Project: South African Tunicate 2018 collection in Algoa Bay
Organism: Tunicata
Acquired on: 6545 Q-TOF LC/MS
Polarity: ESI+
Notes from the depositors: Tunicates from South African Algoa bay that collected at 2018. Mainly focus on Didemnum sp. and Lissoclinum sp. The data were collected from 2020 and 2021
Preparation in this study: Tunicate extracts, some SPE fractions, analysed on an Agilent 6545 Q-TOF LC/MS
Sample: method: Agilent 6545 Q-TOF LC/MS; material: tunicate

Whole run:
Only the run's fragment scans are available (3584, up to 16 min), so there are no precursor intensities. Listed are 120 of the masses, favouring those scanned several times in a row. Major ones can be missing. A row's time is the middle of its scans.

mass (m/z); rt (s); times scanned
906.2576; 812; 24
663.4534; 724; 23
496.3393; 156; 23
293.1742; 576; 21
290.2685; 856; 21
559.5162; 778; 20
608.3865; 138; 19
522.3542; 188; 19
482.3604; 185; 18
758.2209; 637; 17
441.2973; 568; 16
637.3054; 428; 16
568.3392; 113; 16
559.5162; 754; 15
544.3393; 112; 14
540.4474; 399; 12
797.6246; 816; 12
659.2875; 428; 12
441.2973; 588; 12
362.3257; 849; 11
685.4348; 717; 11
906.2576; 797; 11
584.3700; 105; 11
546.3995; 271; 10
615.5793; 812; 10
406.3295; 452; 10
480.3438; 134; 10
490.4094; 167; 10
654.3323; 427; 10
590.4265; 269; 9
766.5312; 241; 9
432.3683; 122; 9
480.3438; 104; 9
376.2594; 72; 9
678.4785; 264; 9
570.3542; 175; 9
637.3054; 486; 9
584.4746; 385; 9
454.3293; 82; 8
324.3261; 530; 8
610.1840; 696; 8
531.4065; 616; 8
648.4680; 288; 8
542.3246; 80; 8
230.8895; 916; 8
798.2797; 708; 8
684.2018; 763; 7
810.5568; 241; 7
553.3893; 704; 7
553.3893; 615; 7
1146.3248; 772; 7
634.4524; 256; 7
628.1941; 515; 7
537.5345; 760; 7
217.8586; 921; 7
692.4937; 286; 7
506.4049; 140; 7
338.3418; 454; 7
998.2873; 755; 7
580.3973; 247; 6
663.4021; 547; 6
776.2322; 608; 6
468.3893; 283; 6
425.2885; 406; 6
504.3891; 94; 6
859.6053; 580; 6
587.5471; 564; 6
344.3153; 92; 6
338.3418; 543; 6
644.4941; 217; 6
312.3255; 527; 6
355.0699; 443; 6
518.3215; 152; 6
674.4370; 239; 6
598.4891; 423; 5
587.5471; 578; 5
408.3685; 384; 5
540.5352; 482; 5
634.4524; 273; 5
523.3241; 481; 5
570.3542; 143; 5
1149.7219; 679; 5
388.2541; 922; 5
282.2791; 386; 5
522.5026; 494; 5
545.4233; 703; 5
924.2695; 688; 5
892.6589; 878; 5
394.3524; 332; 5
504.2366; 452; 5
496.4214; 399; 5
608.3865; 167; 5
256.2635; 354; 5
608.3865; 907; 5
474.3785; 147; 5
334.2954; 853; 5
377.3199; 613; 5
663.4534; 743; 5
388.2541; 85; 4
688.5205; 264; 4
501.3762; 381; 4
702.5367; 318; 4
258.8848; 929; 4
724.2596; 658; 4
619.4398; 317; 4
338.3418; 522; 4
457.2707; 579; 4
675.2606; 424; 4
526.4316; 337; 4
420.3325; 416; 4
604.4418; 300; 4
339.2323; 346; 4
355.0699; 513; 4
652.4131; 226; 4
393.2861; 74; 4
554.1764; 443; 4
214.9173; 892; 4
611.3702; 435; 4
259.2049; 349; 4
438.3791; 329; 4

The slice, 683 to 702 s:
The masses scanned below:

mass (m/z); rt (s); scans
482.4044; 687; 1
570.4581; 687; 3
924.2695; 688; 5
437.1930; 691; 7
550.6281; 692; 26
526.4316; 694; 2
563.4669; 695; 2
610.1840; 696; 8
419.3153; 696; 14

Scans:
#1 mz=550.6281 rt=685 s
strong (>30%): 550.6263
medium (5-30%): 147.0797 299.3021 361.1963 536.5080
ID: Tentative composition C38H80N+.

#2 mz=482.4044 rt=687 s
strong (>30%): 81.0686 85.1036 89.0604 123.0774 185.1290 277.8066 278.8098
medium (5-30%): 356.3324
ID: Composition C25H56NO7+; not identified further. A better scan would help confirm this.

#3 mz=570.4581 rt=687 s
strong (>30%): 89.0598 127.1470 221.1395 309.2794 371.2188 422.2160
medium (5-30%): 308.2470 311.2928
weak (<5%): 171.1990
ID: Tentative composition C29H64NO9+. A better scan would help confirm this.

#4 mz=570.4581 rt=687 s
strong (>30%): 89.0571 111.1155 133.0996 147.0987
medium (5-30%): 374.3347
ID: Tentative composition C29H64NO9+. A better scan would help confirm this. Some main peaks are unassigned, so the spectrum may be mixed.

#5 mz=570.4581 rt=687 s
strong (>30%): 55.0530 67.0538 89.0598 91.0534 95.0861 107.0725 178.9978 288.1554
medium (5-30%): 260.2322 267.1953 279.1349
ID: Tentative composition C29H64NO9+. A better scan would help confirm this. Confidence 0.78.
Annotated peaks: 267.1953 C16H27O3+; 95.0861 C7H11+; 91.0534 C7H7+; 89.0598 C4H9O2+; 67.0538 C5H7+

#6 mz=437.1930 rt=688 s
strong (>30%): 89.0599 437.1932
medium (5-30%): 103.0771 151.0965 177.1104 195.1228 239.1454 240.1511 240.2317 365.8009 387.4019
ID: Tentative composition C24H30NaO6+. A better scan would help confirm this. Confidence 0.89.
Annotated peaks: 437.1932 precursor; 240.1511 C17H20O+•; 195.1228 C8H19O5+; 151.0965 C6H15O4+

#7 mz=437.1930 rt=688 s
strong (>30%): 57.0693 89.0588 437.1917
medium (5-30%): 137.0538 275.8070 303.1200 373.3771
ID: Tentative composition C24H30NaO6+. A better scan would help confirm this. Confidence 0.79.
Annotated peaks: 437.1917 precursor; 303.1200 C15H20NaO5+; 57.0693 C4H9+

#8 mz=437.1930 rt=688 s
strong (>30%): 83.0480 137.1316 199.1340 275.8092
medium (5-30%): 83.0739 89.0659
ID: Tentative composition C24H30NaO6+. A better scan would help confirm this.

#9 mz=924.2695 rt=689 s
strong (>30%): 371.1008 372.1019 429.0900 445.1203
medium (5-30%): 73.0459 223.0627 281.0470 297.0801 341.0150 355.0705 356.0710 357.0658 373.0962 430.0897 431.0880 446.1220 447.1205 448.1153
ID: Likely siloxane background ion. A better scan would help confirm this. Confidence 0.93.

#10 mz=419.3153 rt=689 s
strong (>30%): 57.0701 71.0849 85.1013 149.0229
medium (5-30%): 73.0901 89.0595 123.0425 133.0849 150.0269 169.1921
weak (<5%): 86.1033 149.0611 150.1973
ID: Low-mass fragments fit 89.0595 C4H9O2+, 85.1013 C6H13+, 71.0849 C5H11+, 57.0701 C4H9+. Possible markers: 89.0595 (polyethylene glycol unit). No formula scored well. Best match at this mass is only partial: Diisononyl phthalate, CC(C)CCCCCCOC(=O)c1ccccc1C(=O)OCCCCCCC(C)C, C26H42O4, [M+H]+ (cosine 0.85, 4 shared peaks).

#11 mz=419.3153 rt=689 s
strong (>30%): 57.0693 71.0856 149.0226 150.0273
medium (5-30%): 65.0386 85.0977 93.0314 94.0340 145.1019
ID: Low-mass fragments fit 145.1019 C11H13+, 71.0856 C5H11+, 65.0386 C5H5+, 57.0693 C4H9+. No formula scored well. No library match.

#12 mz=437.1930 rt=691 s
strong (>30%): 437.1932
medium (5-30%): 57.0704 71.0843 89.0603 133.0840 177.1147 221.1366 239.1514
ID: Tentative composition C24H30NaO6+. A better scan would help confirm this.

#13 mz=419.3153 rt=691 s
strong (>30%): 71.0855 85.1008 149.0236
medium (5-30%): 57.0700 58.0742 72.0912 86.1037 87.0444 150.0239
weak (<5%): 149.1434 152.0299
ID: Tentative formulas, best first: C26H43O4+, score 0.81. Top candidate: [M+H]+ of C26H42O4. If C26H43O4+: assigned product ions: 149.0236 C8H5O3+, 87.0444 C4H7O2+, 85.1008 C6H13+, 71.0855 C5H11+, 57.0700 C4H9+. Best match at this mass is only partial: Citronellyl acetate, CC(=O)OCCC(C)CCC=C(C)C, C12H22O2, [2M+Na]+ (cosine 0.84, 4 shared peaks).

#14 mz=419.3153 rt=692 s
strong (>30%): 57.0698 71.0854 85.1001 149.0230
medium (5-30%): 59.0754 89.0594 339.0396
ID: Low-mass fragments fit 89.0594 C4H9O2+, 71.0854 C5H11+, 57.0698 C4H9+. No formula scored well. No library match.

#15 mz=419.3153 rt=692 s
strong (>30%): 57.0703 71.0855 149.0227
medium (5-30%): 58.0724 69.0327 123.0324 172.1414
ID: Tentative formulas, best first: C26H43O4+, score 0.85. Top candidate: [M+H]+ of C26H42O4. If C26H43O4+: peaks explained: 149.0227 C8H5O3+, 71.0855 C5H11+, 69.0327 C4H5O+, 57.0703 C4H9+. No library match.

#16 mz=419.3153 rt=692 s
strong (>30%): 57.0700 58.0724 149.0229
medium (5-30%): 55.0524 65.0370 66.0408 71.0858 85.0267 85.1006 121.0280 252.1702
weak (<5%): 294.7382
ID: Likely formula C26H42O4 ([M+H]+, ion C26H43O4+). A better scan would help confirm this. Confidence 0.93.
Annotated peaks: 149.0229 C8H5O3+; 121.0280 C7H5O2+; 85.1006 C6H13+; 71.0858 C5H11+; 57.0700 C4H9+

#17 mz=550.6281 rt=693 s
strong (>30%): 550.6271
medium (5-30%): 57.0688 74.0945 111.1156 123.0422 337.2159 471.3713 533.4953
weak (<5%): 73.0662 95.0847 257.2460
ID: Tentative composition C38H80N+.

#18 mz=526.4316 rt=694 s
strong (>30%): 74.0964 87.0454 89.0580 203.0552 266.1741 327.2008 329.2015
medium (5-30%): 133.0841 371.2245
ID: Tentative composition C27H60NO8+.

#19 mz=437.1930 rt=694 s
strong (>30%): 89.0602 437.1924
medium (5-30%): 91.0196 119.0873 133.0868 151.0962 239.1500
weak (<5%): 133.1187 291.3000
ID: Tentative composition C24H30NaO6+. A better scan would help confirm this. Confidence 0.73.
Annotated peaks: 437.1924 precursor; 239.1500 C10H23O6+; 151.0962 C6H15O4+

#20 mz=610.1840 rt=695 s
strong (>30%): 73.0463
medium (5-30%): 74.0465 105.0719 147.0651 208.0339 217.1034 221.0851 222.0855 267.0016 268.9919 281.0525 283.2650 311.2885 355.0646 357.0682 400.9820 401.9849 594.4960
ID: Likely siloxane background ion. Confidence 0.95.

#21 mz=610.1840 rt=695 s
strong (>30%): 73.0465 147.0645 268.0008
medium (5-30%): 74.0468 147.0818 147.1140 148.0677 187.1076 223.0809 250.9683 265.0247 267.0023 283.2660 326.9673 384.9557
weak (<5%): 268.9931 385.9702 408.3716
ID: Likely siloxane background ion. Confidence 0.95.

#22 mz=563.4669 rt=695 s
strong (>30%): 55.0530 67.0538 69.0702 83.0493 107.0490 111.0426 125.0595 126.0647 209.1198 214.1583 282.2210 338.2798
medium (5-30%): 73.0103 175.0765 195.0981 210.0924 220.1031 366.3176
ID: Low-mass fragments fit 83.0493 C5H7O+, 69.0702 C5H9+, 67.0538 C5H7+. No formula scored well. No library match.

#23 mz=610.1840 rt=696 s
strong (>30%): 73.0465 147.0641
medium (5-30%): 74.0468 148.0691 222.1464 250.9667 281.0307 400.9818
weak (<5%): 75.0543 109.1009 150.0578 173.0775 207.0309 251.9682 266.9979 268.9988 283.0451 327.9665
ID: Likely siloxane background ion. Confidence 0.95.

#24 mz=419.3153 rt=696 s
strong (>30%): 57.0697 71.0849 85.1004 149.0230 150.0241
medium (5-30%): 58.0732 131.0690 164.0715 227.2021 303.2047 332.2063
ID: Low-mass fragments fit 85.1004 C6H13+, 71.0849 C5H11+, 57.0697 C4H9+. No formula scored well. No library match.

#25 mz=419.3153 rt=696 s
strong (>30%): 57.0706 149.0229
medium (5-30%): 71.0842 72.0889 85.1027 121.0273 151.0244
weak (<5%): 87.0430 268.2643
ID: Likely formula C26H42O4 ([M+H]+, ion C26H43O4+). A better scan would help confirm this. Confidence 0.89.
Structure candidates for C26H42O4 [M+H]+, most likely first: Diisononyl phthalate, CC(C)CCCCCCOC(=O)c1ccccc1C(=O)OCCCCCCC(C)C, p=24%; Maxacalcitol, C=C1C(=CC=C2CCCC3(C)C2CCC3C(C)OCCC(C)(C)O)CC(O)CC1O, p=5%; Octyl decyl phthalate, CCCCCCCCCCOC(=O)c1ccccc1C(=O)OCCCCCCCC, p=4%; CC(C)CCCCCCCCOC(=O)c1ccccc1C(=O)OCCCCC(C)C, p=4%; CC(C)CCCCCCCOC(=O)c1ccccc1C(=O)OCCCCCC(C)C, p=3%; other, p=60%
Annotated peaks: 149.0229 C8H5O3+; 121.0273 C7H5O2+; 87.0430 C4H7O2+; 57.0706 C4H9+

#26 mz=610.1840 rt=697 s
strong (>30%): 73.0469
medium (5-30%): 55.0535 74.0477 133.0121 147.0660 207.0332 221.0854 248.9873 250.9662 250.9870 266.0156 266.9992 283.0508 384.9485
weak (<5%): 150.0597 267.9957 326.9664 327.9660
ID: Likely siloxane background ion. Confidence 0.95.

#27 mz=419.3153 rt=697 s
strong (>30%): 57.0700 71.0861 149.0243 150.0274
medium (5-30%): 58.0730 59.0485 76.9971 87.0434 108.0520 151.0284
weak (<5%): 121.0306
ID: Composition C26H43O4+; not identified further. A better scan would help confirm this.

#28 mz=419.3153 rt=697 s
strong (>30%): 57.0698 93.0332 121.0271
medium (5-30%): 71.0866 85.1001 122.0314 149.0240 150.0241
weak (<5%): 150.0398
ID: Likely formula C26H42O4 ([M+H]+, ion C26H43O4+). Confidence 0.85. Likely class: Benzene and substituted derivatives. A better scan would help confirm this.
Structure candidates for C26H42O4 [M+H]+, most likely first: Maxacalcitol, C=C1C(=CC=C2CCCC3(C)C2CCC3C(C)OCCC(C)(C)O)CC(O)CC1O, p=29%; Diisononyl phthalate, CC(C)CCCCCCOC(=O)c1ccccc1C(=O)OCCCCCCC(C)C, p=6%; other, p=65%
Annotated peaks: 149.0240 C8H5O3+; 93.0332 C6H5O+; 85.1001 C6H13+; 57.0698 C4H9+

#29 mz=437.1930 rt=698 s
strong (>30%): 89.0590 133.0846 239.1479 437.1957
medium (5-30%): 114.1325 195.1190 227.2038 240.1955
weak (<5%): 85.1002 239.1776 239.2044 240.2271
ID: Tentative composition C24H30NaO6+. A better scan would help confirm this. Confidence 0.83.
Structure candidates for C24H30O6 [M+Na]+, most likely first: CCc1ccc(C2OC3COC(c4ccc(CC)cc4)OC3C(C(O)CO)O2)cc1, p=4%; Eplerenone, COC(=O)C1CC2=CC(=O)CCC2(C)C23OC2CC2(C)C(CCC24CCC(=O)O4)C13, p=3%; Dimethyldibenzylidene sorbitol, Cc1ccc(C2OC3COC(c4ccc(C)c(C)c4)OC3C(C(O)CO)O2)cc1C, p=3%; other, p=90%
Annotated peaks: 437.1957 precursor; 239.1479 C10H23O6+

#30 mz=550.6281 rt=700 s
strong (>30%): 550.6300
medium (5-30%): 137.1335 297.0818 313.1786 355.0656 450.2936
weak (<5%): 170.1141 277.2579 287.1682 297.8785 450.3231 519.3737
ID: Tentative composition C38H80N+.

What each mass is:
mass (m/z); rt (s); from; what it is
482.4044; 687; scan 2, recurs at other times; probably C25H56NO7+ (perhaps background, or a peak's tail)
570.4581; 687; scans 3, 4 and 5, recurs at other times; tentatively C29H64NO9+ (perhaps background, or a peak's tail)
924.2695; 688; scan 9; probably a siloxane background ion
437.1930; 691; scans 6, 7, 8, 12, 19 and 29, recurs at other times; tentatively C24H30NaO6+ (perhaps background, or a peak's tail)
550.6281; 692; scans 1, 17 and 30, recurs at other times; tentatively C38H80N+ (perhaps background, or a peak's tail)
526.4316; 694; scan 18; tentatively C27H60NO8+
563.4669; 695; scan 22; no label
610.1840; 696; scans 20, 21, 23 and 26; probably a siloxane background ion
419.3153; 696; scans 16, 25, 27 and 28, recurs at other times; probably C26H42O4 [M+H]+ (perhaps background, or a peak's tail)